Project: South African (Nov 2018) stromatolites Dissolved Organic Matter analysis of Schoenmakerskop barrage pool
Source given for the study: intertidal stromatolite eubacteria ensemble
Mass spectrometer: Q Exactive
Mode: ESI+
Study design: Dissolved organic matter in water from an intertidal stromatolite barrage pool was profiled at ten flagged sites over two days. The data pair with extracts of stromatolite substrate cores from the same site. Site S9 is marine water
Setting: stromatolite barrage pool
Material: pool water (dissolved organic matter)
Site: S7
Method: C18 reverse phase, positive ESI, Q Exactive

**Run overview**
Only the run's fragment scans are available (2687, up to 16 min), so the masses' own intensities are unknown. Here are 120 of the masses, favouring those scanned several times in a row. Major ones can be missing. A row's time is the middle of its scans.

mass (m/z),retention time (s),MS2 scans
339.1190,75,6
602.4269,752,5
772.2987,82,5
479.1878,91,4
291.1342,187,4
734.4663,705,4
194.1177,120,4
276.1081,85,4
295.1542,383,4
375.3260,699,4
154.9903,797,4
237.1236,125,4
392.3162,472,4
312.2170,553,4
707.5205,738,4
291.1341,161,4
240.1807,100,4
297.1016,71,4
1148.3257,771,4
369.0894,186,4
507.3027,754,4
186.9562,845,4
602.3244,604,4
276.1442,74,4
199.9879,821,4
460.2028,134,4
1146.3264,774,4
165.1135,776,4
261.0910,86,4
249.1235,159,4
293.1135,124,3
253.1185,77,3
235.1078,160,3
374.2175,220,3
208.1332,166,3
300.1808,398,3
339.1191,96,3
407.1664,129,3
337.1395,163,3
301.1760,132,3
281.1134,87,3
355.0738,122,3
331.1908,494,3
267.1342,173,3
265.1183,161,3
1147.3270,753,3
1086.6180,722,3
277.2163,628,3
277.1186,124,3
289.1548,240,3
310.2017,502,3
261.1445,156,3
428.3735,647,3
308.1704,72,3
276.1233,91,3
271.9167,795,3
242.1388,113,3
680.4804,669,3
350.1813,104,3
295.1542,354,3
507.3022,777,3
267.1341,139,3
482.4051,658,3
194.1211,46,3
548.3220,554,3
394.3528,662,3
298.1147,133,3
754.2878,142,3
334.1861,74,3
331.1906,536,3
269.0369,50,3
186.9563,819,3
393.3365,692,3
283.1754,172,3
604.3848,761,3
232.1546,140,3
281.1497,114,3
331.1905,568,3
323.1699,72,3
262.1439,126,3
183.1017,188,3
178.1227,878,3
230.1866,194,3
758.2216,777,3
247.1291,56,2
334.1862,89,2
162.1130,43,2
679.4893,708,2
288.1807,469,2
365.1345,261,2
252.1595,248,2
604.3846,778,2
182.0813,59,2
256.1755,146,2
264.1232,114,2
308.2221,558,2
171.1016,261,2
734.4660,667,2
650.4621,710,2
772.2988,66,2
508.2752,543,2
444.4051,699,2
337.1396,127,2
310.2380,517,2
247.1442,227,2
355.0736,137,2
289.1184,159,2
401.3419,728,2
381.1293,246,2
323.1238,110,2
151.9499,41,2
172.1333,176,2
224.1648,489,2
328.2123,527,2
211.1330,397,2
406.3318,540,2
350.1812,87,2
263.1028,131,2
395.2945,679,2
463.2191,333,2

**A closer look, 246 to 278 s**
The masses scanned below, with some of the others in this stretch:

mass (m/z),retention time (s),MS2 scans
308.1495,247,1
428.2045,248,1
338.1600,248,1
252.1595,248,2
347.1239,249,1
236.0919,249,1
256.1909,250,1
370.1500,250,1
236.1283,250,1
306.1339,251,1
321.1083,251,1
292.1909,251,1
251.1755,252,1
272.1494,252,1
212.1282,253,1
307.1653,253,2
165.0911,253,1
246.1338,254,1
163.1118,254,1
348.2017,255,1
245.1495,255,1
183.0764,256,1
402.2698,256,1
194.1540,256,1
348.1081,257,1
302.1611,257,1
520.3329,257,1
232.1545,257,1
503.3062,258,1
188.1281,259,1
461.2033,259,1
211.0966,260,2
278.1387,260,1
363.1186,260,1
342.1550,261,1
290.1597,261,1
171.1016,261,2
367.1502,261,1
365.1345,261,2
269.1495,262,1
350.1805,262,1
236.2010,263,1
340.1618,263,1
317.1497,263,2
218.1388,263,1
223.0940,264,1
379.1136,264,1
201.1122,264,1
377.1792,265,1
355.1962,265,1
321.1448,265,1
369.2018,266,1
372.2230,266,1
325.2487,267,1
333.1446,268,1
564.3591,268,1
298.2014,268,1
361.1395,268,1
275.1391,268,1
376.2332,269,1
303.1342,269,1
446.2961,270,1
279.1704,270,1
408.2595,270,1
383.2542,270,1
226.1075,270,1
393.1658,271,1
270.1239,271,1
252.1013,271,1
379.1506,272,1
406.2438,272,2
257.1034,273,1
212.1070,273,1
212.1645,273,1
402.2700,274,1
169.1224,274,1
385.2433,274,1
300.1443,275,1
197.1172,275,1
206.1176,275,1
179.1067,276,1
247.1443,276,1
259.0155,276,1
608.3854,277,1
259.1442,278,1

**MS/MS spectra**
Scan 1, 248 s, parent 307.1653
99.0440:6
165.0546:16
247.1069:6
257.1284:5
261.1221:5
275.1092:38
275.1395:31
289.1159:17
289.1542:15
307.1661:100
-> Ion formula C16H23N2O4+; adduct and structure open. This scan alone may not settle the call.
Assigned peaks:
  99.0440 C5H7O2+
  165.0546 C9H9O3+
  247.1069 C13H15N2O3+ (loss of C3H8O)
  257.1284 C15H17N2O2+
  275.1395 C15H19N2O3+ (loss of CH4O)
  289.1542 C16H21N2O3+ (loss of H2O)
  307.1661 precursor

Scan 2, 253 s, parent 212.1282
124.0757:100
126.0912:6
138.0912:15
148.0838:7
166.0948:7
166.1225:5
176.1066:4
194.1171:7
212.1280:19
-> Ion formula C11H18NO3+; adduct and structure open.
Assigned peaks:
  124.0757 C7H10NO+ (loss of C4H8O2)
  126.0912 C7H12NO+ (loss of C4H6O2)
  138.0912 C8H12NO+ (loss of C3H6O2)
  166.1225 C10H16NO+ (loss of CH2O2)
  176.1066 C11H14NO+ (loss of 2 H2O)
  194.1171 C11H16NO2+ (loss of H2O)
  212.1280 precursor

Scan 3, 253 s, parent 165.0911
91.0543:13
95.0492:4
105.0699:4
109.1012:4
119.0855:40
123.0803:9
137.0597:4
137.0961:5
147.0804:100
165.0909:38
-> Ion formula C10H13O2+; adduct and structure open.
Assigned peaks:
  91.0543 C7H7+ (loss of C3H6O2)
  95.0492 C6H7O+ (loss of C4H6O)
  105.0699 C8H9+ (loss of C2H4O2)
  119.0855 C9H11+ (loss of CH2O2)
  137.0597 C8H9O2+ (loss of C2H4)
  137.0961 C9H13O+ (loss of CO)
  147.0804 C10H11O+ (loss of H2O)
  165.0909 precursor

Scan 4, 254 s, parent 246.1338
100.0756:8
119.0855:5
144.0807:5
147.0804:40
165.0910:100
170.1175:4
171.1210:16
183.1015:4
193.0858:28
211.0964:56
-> C11H20NO5+; most likely C11H16O5 as [M+NH4]+. No structure assigned.
Assigned peaks:
  119.0855 C9H11+
  147.0804 C10H11O+
  165.0910 C10H13O2+
  193.0858 C11H13O3+ (loss of 2 H2O + NH3)
  211.0964 C11H15O4+ (loss of H2O + NH3)

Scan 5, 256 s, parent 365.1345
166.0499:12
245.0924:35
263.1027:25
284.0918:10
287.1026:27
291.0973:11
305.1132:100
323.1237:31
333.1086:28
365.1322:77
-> C17H21N2O7+; most likely C17H20N2O7 as [M+H]+. No structure assigned.
Assigned peaks:
  166.0499 C8H8NO3+
  245.0924 C13H13N2O3+
  263.1027 C13H15N2O4+
  284.0918 C16H14NO4+
  287.1026 C15H15N2O4+ (loss of C2H6O3)
  291.0973 C14H15N2O5+ (loss of C3H6O2)
  305.1132 C15H17N2O5+ (loss of C2H4O2)
  323.1237 C15H19N2O6+ (loss of C2H2O)
  333.1086 C16H17N2O6+ (loss of CH4O)
  365.1322 precursor

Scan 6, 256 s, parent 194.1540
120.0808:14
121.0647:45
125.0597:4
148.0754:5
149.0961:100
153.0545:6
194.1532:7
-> C12H20NO+; most likely C12H19NO as [M+H]+. No structure assigned.
Ranked candidates for C12H19NO [M+H]+:
  Para-Methoxy-N-ethylamphetamine, CCNC(C)Cc1ccc(OC)cc1, p=0.46
  none of these, p=0.54
Assigned peaks:
  120.0808 C8H10N+ (loss of C4H10O)
  121.0647 C8H9O+ (loss of C4H11N)
  149.0961 C10H13O+ (loss of C2H7N)
  194.1532 precursor

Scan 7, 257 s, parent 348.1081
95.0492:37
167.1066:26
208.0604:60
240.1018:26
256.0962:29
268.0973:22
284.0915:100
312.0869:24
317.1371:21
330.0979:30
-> Comes out with scan 5, and together they fit one molecule, C17H20N2O7, as [M+H]+ there and [M+H-NH3]+ here. That would make the ion C17H18NO7+.
Assigned peaks:
  95.0492 C6H7O+
  208.0604 C10H10NO4+
  240.1018 C15H14NO2+
  256.0962 C15H14NO3+ (loss of C2H4O4)
  268.0973 C16H14NO3+ (loss of CH4O4)
  284.0915 C16H14NO4+ (loss of CH2O2 + H2O)
  312.0869 C17H14NO5+ (loss of 2 H2O)
  330.0979 C17H16NO6+ (loss of H2O)

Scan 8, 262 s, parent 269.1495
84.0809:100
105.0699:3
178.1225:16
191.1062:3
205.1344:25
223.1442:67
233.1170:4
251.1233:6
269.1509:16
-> C13H21N2O4+; most likely C13H20N2O4 as [M+H]+. No structure assigned. Likely class: Carboxylic acids and derivatives.
Ranked candidates for C13H20N2O4 [M+H]+:
  C#CC1CCOC1C(=O)NCCCCC(N)C(=O)O, p=0.10
  none of these, p=0.90
Assigned peaks:
  84.0809 C5H10N+
  178.1225 C11H16NO+ (loss of C2H5NO3)
  205.1344 C12H17N2O+ (loss of CH2O2 + H2O)
  223.1442 C12H19N2O2+ (loss of CH2O2)
  269.1509 precursor

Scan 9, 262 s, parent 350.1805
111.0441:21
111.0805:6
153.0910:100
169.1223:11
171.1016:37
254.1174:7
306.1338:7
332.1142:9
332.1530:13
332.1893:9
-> Tentative composition C15H28NO8+.
Assigned peaks:
  111.0441 C6H7O2+
  111.0805 C7H11O+
  153.0910 C9H13O2+
  169.1223 C10H17O2+
  171.1016 C9H15O3+

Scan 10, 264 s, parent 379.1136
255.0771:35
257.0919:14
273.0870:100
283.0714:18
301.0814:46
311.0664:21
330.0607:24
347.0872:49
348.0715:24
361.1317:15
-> Tentative composition C17H19N2O8+.
Assigned peaks:
  255.0771 C14H11N2O3+
  257.0919 C14H13N2O3+
  273.0870 C14H13N2O4+
  283.0714 C15H11N2O4+
  301.0814 C15H13N2O5+ (loss of C2H6O3)
  311.0664 C16H11N2O5+
  330.0607 C16H12NO7+
  347.0872 C16H15N2O7+ (loss of CH4O)
  348.0715 C16H14NO8+ (loss of CH5N)

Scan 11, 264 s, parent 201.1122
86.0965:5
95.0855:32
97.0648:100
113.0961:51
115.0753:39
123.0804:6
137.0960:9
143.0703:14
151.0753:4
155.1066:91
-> Ion formula C10H17O4+; adduct and structure open. Possibly formed in the source.
Assigned peaks:
  95.0855 C7H11+
  97.0648 C6H9O+
  113.0961 C7H13O+ (loss of C3H4O3)
  115.0753 C6H11O2+ (loss of C4H6O2)
  137.0960 C9H13O+ (loss of CH2O2 + H2O)
  143.0703 C7H11O3+ (loss of C3H6O)
  151.0753 C9H11O2+
  155.1066 C9H15O2+ (loss of CH2O2)

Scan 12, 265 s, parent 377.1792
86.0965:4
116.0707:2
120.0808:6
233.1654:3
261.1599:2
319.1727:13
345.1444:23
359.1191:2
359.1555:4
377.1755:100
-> By mass alone: 120.0808 C8H10N+, 116.0707 C5H10NO2+, 86.0965 C5H12N+. Commonly read as 120.0808 (phenylalanine immonium), 86.0965 (leucine or isoleucine immonium), though other structures fit.

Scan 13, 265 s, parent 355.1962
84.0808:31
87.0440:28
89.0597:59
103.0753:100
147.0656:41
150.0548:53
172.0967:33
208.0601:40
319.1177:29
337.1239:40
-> By mass alone: 172.0967 C8H14NO3+, 147.0656 C6H11O4+, 103.0753 C5H11O2+, 89.0597 C4H9O2+, 87.0440 C4H7O2+, 84.0808 C5H10N+. Commonly read as 89.0597 (polyethylene glycol unit), 84.0808 (lysine or pipecolate immonium), though other structures fit.

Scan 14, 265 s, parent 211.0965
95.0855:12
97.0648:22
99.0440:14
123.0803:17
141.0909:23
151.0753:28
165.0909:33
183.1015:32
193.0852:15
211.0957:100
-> Ion formula C11H15O4+; adduct and structure open.
Assigned peaks:
  95.0855 C7H11+
  97.0648 C6H9O+
  99.0440 C5H7O2+
  141.0909 C8H13O2+ (loss of C3H2O2)
  151.0753 C9H11O2+ (loss of C2H4O2)
  165.0909 C10H13O2+ (loss of CH2O2)
  183.1015 C10H15O3+ (loss of CO)
  193.0852 C11H13O3+ (loss of H2O)
  211.0957 precursor

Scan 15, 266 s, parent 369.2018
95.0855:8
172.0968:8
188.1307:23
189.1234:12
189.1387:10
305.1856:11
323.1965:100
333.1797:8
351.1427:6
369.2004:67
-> C18H29N2O6+; most likely C18H28N2O6 as [M+H]+. No structure assigned.
Assigned peaks:
  95.0855 C7H11+
  172.0968 C8H14NO3+
  188.1307 C12H16N2+•
  189.1234 C8H17N2O3+
  189.1387 C12H17N2+
  305.1856 C17H25N2O3+ (loss of CH2O2 + H2O)
  323.1965 C17H27N2O4+ (loss of CH2O2)
  333.1797 C18H25N2O4+ (loss of 2 H2O)
  369.2004 precursor

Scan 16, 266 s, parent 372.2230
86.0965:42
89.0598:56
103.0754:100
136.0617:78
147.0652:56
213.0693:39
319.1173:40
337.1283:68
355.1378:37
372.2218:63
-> Tentative composition C15H34NO9+.
Assigned peaks:
  89.0598 C4H9O2+
  103.0754 C5H11O2+
  147.0652 C6H11O4+
  372.2218 precursor

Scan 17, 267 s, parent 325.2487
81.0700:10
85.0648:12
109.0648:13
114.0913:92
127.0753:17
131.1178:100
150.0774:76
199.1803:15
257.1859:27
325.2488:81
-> Tentative composition C18H33N2O3+.
Assigned peaks:
  81.0700 C6H9+
  85.0648 C5H9O+
  109.0648 C7H9O+
  114.0913 C6H12NO+
  127.0753 C7H11O2+
  131.1178 C6H15N2O+
  199.1803 C11H23N2O+
  257.1859 C13H25N2O3+ (loss of C5H8)
  325.2488 precursor

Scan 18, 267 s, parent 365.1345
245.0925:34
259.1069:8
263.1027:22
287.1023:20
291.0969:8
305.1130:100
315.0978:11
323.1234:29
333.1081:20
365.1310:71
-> Ranked ion formulas (unconfirmed): C17H21N2O7+ 0.69. If right, neutral C17H20N2O7, [M+H]+. Assuming C17H21N2O7+: peaks explained: 333.1081 C16H17N2O6+, 323.1234 C15H19N2O6+, 315.0978 C16H15N2O5+, 305.1130 C15H17N2O5+, 291.0969 C14H15N2O5+, 287.1023 C15H15N2O4+, 263.1027 C13H15N2O4+, 259.1069 C14H15N2O3+, 245.0925 C13H13N2O3+. Mass differences fit CH4O to 333.1081, C2H2O to 323.1234, C2H4O2 to 305.1130.

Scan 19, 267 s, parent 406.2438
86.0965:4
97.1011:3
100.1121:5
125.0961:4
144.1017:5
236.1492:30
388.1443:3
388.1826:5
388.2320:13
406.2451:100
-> Tentative composition C19H36NO8+.
Assigned peaks:
  86.0965 C5H12N+
  97.1011 C7H13+
  100.1121 C6H14N+
  125.0961 C8H13O+
  144.1017 C7H14NO2+
  236.1492 C10H22NO5+
  388.2320 C19H34NO7+ (loss of H2O)
  406.2451 precursor

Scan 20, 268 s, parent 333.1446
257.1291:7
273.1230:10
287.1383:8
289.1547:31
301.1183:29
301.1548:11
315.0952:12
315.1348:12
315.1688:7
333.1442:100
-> Tentative composition C17H21N2O5+.
Assigned peaks:
  257.1291 C15H17N2O2+ (loss of C2H4O3)
  273.1230 C15H17N2O3+ (loss of C2H4O2)
  287.1383 C16H19N2O3+ (loss of CH2O2)
  289.1547 C16H21N2O3+ (loss of CO2)
  301.1183 C16H17N2O4+ (loss of CH4O)
  315.1348 C17H19N2O4+ (loss of H2O)
  333.1442 precursor

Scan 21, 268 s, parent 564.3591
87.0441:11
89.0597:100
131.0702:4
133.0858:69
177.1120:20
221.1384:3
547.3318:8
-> [M+NH4]+ of dodecaethylene glycol (C24H50O13); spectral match. OCCOCCOCCOCCOCCOCCOCCOCCOCCOCCOCCOCCO. Class: Organooxygen compounds.
Assigned peaks:
  87.0441 C4H7O2+
  89.0597 C4H9O2+ (piece *CCOCCO)
  131.0702 C6H11O3+
  177.1120 C8H17O4+ (piece *CCOCCOCCOCCO)
  221.1384 C10H21O5+ (piece *CCOCCOCCOCCOCCO)
  547.3318 C24H51O13+ (loss of NH3)

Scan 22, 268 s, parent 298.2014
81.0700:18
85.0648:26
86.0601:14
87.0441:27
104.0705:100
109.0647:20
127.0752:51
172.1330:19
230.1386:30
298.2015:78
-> Ion formula C16H28NO4+; adduct and structure open.
Assigned peaks:
  81.0700 C6H9+
  85.0648 C5H9O+
  86.0601 C4H8NO+
  87.0441 C4H7O2+
  104.0705 C4H10NO2+
  109.0647 C7H9O+
  127.0752 C7H11O2+
  172.1330 C9H18NO2+
  230.1386 C11H20NO4+ (loss of C5H8)
  298.2015 precursor

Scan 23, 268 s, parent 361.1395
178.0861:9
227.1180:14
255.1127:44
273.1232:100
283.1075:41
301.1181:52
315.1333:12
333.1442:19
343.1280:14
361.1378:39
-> Ion formula C18H21N2O6+; adduct and structure open.
Assigned peaks:
  178.0861 C10H12NO2+
  227.1180 C14H15N2O+
  255.1127 C15H15N2O2+
  273.1232 C15H17N2O3+ (loss of C3H4O3)
  283.1075 C16H15N2O3+ (loss of C2H6O3)
  301.1181 C16H17N2O4+ (loss of C2H4O2)
  315.1333 C17H19N2O4+ (loss of CH2O2)
  333.1442 C17H21N2O5+ (loss of CO)
  343.1280 C18H19N2O5+ (loss of H2O)
  361.1378 precursor

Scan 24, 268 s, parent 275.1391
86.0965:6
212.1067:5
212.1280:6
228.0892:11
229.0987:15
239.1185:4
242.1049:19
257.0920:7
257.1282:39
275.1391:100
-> Ion formula C15H19N2O3+; adduct and structure open.
Assigned peaks:
  86.0965 C5H12N+
  212.1067 C14H14NO+ (loss of CH5NO2)
  228.0892 C13H12N2O2+•
  239.1185 C15H15N2O+ (loss of 2 H2O)
  242.1049 C14H14N2O2+•
  257.1282 C15H17N2O2+ (loss of H2O)
  275.1391 precursor

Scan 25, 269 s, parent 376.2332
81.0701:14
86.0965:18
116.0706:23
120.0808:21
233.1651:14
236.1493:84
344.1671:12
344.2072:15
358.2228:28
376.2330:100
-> Precursor ion composition C18H34NO7+; no structure assigned.
Assigned peaks:
  81.0701 C6H9+
  86.0965 C5H12N+
  116.0706 C5H10NO2+
  120.0808 C8H10N+
  236.1493 C10H22NO5+
  344.2072 C17H30NO6+ (loss of CH4O)
  358.2228 C18H32NO6+ (loss of H2O)
  376.2330 precursor

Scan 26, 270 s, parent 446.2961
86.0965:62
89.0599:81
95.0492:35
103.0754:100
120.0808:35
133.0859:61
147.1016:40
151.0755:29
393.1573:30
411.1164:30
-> Tentative composition C19H44NO10+.
Assigned peaks:
  89.0599 C4H9O2+
  95.0492 C6H7O+
  103.0754 C5H11O2+
  147.1016 C7H15O3+
  151.0755 C9H11O2+

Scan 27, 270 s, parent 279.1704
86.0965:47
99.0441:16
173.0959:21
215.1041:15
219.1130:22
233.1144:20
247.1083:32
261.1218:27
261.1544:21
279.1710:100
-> Tentative composition C15H23N2O3+.
Assigned peaks:
  86.0965 C5H12N+
  99.0441 C5H7O2+
  173.0959 C12H13O+
  219.1130 C12H15N2O2+ (loss of C3H8O)
  279.1710 precursor

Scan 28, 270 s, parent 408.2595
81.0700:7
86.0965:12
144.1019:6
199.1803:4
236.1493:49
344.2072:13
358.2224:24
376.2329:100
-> Tentative composition C19H38NO8+.
Assigned peaks:
  81.0700 C6H9+
  86.0965 C5H12N+
  144.1019 C7H14NO2+
  236.1493 C10H22NO5+
  344.2072 C17H30NO6+
  358.2224 C18H32NO6+
  376.2329 C18H34NO7+ (loss of CH4O)

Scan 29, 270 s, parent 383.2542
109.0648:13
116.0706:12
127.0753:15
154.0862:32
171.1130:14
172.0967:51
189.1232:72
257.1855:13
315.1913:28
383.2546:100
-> Ranked ion formulas (unconfirmed): C20H35N2O5+ 0.73. If right, neutral C20H34N2O5, [M+H]+. Assuming C20H35N2O5+: fragments: 315.1913 C15H27N2O5+, 257.1855 C13H25N2O3+, 189.1232 C8H17N2O3+, 172.0967 C8H14NO3+, 171.1130 C8H15N2O2+, 154.0862 C8H12NO2+, 127.0753 C7H11O2+, 116.0706 C5H10NO2+, 109.0648 C7H9O+. Mass differences fit C5H8 to 315.1913.

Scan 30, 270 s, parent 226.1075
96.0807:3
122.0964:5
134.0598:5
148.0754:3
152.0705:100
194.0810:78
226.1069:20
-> C11H16NO4+; most likely C11H15NO4 as [M+H]+. No structure assigned.
Assigned peaks:
  122.0964 C8H12N+
  134.0598 C8H8NO+ (loss of C3H8O3)
  152.0705 C8H10NO2+ (loss of C3H6O2)
  194.0810 C10H12NO3+ (loss of CH4O)
  226.1069 precursor

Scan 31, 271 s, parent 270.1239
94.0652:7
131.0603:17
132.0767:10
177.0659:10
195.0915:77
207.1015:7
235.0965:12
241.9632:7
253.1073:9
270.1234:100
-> [M+H]+ of C15H15N3O2; best candidate, uncertain: 2-(dianilinomethylideneamino)acetic acid, O=C(O)CN=C(Nc1ccccc1)Nc1ccccc1.
Ranked candidates for C15H15N3O2 [M+H]+:
  2-(dianilinomethylideneamino)acetic acid, O=C(O)CN=C(Nc1ccccc1)Nc1ccccc1, p=0.54
  none of these, p=0.46
Assigned peaks:
  94.0652 C6H8N+
  131.0603 C8H7N2+
  132.0767 C4H10N3O2+
  177.0659 C9H9N2O2+ (loss of C6H7N)
  195.0915 C13H11N2+ (loss of C2H5NO2)
  270.1234 precursor

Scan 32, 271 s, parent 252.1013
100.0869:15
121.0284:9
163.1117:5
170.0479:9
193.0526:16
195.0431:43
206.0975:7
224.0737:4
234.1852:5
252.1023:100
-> Likely Cycloguanil, CC1(C)N=C(N)N=C(N)N1c1ccc(Cl)cc1 (C11H14ClN5, [M+H]+). Likely class: Triazines.
Ranked candidates for C11H14ClN5 [M+H]+:
  Cycloguanil, CC1(C)N=C(N)N=C(N)N1c1ccc(Cl)cc1, p=0.71
  1-(3-chlorophenyl)-6,6-dimethyl-1,3,5-triazine-2,4-diamine, CC1(C)N=C(N)N=C(N)N1c1cccc(Cl)c1, p=0.11
  none of these, p=0.18
Assigned peaks:
  100.0869 C4H10N3+
  170.0479 C7H9ClN3+ (loss of C4H6N2)
  193.0526 C10H10ClN2+ (loss of CH5N3)
  195.0431 C8H8ClN4+ (loss of C3H7N)
  252.1023 precursor

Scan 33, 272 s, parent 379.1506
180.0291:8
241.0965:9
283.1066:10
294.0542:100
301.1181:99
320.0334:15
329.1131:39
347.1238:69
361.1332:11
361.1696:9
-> Tentative composition C18H23N2O7+. This ion alone may not settle the call.
Assigned peaks:
  180.0291 C8H6NO4+
  241.0965 C14H13N2O2+
  283.1066 C16H15N2O3+
  301.1181 C16H17N2O4+ (loss of C2H6O3)
  329.1131 C17H17N2O5+
  347.1238 C17H19N2O6+ (loss of CH4O)

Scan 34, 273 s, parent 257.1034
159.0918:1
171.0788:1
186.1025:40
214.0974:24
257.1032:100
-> Likely Lumiflavin, Cc1cc2nc3c(O)nc(=O)nc-3n(C)c2cc1C (C13H12N4O2, [M+H]+). Likely class: Pteridines and derivatives.
Ranked candidates for C13H12N4O2 [M+H]+:
  Lumiflavin, Cc1cc2nc3c(O)nc(=O)nc-3n(C)c2cc1C, p=0.82
  none of these, p=0.18
Assigned peaks:
  186.1025 C11H12N3+ (loss of C2HNO2)
  214.0974 C12H12N3O+ (loss of HNCO)
  257.1032 precursor

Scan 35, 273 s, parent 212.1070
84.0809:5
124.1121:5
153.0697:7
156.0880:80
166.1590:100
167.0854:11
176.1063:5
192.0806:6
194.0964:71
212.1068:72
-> C14H14NO+; most likely C14H13NO as [M+H]+. No structure assigned.

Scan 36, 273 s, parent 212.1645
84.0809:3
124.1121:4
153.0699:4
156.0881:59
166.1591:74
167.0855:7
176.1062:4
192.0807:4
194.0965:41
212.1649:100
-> C12H22NO2+; most likely C12H21NO2 as [M+H]+. No structure assigned.

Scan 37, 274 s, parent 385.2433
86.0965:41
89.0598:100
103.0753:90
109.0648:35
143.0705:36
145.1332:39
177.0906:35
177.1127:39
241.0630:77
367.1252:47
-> By mass alone: 145.1332 C7H17N2O+, 143.0705 C7H11O3+, 109.0648 C7H9O+, 103.0753 C5H11O2+, 89.0598 C4H9O2+, 86.0965 C5H12N+. Commonly read as 89.0598 (polyethylene glycol unit), 86.0965 (leucine or isoleucine immonium), though other structures fit.

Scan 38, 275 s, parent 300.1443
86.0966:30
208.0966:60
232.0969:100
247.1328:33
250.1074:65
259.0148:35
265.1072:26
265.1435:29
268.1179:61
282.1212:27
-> C14H22NO6+; most likely C14H21NO6 as [M+H]+. No structure assigned.
Assigned peaks:
  86.0966 C5H12N+
  208.0966 C11H14NO3+ (loss of C3H8O3)
  232.0969 C13H14NO3+
  250.1074 C13H16NO4+
  265.1072 C14H17O5+ (loss of H2O + NH3)
  268.1179 C13H18NO5+ (loss of CH4O)

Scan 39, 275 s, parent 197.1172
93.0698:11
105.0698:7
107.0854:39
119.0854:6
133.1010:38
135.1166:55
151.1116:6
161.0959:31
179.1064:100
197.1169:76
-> [M+H]+ of Loliolide (C11H16O3); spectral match. CC1(C)CC(O)CC2(C)OC(=O)C=C12. Class: Benzofurans.
Assigned peaks:
  93.0698 C7H9+
  105.0698 C8H9+ (loss of C3H8O3)
  107.0854 C8H11+ (loss of C3H6O3)
  119.0854 C9H11+ (loss of C2H6O3)
  135.1166 C10H15+ (loss of CH2O3)
  151.1116 C10H15O+ (loss of CH2O2)
  161.0959 C11H13O+ (loss of 2 H2O)
  179.1064 C11H15O2+ (loss of H2O)
  197.1169 precursor

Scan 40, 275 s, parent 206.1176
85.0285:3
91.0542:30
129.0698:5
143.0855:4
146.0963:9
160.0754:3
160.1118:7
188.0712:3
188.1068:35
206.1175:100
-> Ion formula C12H16NO2+; adduct and structure open. Possibly formed in the source.
Assigned peaks:
  85.0285 C4H5O2+
  91.0542 C7H7+
  129.0698 C10H9+ (loss of C2H7NO2)
  143.0855 C11H11+ (loss of CH5NO2)
  146.0963 C10H12N+ (loss of C2H4O2)
  160.0754 C10H10NO+ (loss of C2H6O)
  160.1118 C11H14N+ (loss of CH2O2)
  188.1068 C12H14NO+ (loss of H2O)
  206.1175 precursor

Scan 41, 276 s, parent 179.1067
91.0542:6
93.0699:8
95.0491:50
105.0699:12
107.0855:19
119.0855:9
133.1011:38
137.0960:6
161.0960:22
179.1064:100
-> Ion formula C11H15O2+; adduct and structure open.
Assigned peaks:
  91.0542 C7H7+ (loss of C4H8O2)
  93.0699 C7H9+ (loss of C4H6O2)
  95.0491 C6H7O+ (loss of C5H8O)
  105.0699 C8H9+ (loss of C3H6O2)
  107.0855 C8H11+ (loss of C3H4O2)
  119.0855 C9H11+ (loss of C2H4O2)
  137.0960 C9H13O+ (loss of C2H2O)
  161.0960 C11H13O+ (loss of H2O)
  179.1064 precursor

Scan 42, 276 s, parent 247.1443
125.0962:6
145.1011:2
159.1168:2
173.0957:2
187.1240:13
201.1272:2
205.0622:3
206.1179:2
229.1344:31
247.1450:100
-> Tentative composition C14H19N2O2+.
Assigned peaks:
  125.0962 C8H13O+
  159.1168 C12H15+ (loss of C2H4N2O2)
  173.0957 C12H13O+ (loss of C2H6N2O)
  206.1179 C12H16NO2+ (loss of C2H3N)
  229.1344 C14H17N2O+ (loss of H2O)
  247.1450 precursor

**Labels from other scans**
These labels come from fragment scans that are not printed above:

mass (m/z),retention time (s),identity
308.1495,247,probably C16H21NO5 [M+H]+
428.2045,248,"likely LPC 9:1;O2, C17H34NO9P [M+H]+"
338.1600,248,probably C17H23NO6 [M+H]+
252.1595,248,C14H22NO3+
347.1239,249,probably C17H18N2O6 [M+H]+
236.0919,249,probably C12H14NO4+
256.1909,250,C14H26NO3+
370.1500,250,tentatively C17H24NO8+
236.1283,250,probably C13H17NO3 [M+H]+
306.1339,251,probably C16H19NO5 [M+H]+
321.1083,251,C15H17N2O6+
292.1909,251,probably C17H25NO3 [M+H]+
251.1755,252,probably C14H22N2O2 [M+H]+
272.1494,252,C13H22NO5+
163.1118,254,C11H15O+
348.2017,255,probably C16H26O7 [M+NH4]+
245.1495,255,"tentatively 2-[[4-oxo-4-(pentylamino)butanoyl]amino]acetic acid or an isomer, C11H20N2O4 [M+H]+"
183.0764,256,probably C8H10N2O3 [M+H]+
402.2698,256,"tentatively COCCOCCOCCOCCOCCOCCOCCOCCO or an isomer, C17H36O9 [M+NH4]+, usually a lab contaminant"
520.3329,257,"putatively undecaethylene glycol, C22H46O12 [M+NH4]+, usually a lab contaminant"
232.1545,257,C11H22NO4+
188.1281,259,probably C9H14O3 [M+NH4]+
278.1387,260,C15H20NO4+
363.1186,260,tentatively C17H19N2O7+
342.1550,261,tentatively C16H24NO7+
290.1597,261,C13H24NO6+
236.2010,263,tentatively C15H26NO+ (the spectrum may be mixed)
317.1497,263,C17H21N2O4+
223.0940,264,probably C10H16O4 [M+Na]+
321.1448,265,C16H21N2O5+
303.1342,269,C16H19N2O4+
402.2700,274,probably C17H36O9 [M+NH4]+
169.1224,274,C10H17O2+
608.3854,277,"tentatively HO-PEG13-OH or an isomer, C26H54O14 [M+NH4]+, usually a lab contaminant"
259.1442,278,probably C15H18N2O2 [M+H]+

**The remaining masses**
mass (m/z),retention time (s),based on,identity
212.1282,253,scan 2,C11H18NO3+
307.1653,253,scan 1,probably C16H23N2O4+
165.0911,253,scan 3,C10H13O2+
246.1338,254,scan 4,probably C11H16O5 [M+NH4]+
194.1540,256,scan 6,probably C12H19NO [M+H]+
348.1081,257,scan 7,probably C17H17NO7 [M+H]+
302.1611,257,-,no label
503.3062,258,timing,"probably [M+H]+ of the molecule that gives 520.3329 (putatively undecaethylene glycol), usually a lab contaminant"
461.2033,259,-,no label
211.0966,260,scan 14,C11H15O4+
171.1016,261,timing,probably [M+H]+ of the molecule that gives 188.1281 (C9H14O3)
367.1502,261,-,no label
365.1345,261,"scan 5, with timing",probably [M+NH4]+ of the molecule that gives 348.1081 (C17H17NO7)
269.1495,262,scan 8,probably C13H20N2O4 [M+H]+
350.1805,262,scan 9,tentatively C15H28NO8+
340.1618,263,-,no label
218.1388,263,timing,probably [M+NH4]+ of the molecule that gives 223.0940 (C10H16O4)
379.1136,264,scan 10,tentatively C17H19N2O8+
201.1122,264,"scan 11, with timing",probably [M+H]+ of the molecule that gives 223.0940 (C10H16O4)
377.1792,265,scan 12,no label
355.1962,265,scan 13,no label
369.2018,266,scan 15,probably C18H28N2O6 [M+H]+
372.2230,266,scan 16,tentatively C15H34NO9+
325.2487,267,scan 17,tentatively C18H33N2O3+
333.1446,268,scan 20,tentatively C17H21N2O5+
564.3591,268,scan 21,"putatively dodecaethylene glycol, C24H50O13 [M+NH4]+, usually a lab contaminant"
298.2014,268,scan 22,C16H28NO4+
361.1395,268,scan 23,C18H21N2O6+
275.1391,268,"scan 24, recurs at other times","C15H19N2O3+ (perhaps background, or a peak's tail)"
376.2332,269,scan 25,C18H34NO7+
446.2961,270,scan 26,tentatively C19H44NO10+
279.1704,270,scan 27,tentatively C15H23N2O3+
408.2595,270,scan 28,tentatively C19H38NO8+
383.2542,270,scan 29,no label
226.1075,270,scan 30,probably C11H15NO4 [M+H]+
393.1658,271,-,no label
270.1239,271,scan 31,"tentatively 2-(dianilinomethylideneamino)acetic acid, C15H15N3O2 [M+H]+"
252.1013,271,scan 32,"likely Cycloguanil, C11H14ClN5 [M+H]+"
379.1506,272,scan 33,tentatively C18H23N2O7+
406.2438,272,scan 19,tentatively C19H36NO8+
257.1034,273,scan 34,"likely Lumiflavin, C13H12N4O2 [M+H]+"
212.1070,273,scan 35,probably C14H13NO [M+H]+
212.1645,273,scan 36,probably C12H21NO2 [M+H]+
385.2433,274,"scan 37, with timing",probably [M+H]+ of the molecule that gives 402.2700 (C17H36O9)
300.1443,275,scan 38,probably C14H21NO6 [M+H]+
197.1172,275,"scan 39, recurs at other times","putatively Loliolide, C11H16O3 [M+H]+ (perhaps background, or a peak's tail)"
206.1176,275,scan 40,C12H16NO2+
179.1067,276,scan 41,C11H15O2+
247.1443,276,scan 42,tentatively C14H19N2O2+
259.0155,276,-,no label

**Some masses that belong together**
- At 257 s, 2 masses probably come from one molecule, C17H17NO7: 348.1081 [M+H]+ and 365.1345 [M+NH4]+.
- At 257 s, 2 masses probably come from one molecule, putatively undecaethylene glycol (C22H46O12), usually a lab contaminant: 520.3329 [M+NH4]+ and 503.3062 [M+H]+.
- At 259 s, 2 masses probably come from one molecule, C9H14O3: 188.1281 [M+NH4]+ and 171.1016 [M+H]+.
- At 264 s, 3 masses probably come from one molecule, C10H16O4: 223.0940 [M+Na]+, 201.1122 [M+H]+ and 218.1388 [M+NH4]+.
- At 274 s, 2 masses probably come from one molecule, C17H36O9: 402.2700 [M+NH4]+ and 385.2433 [M+H]+.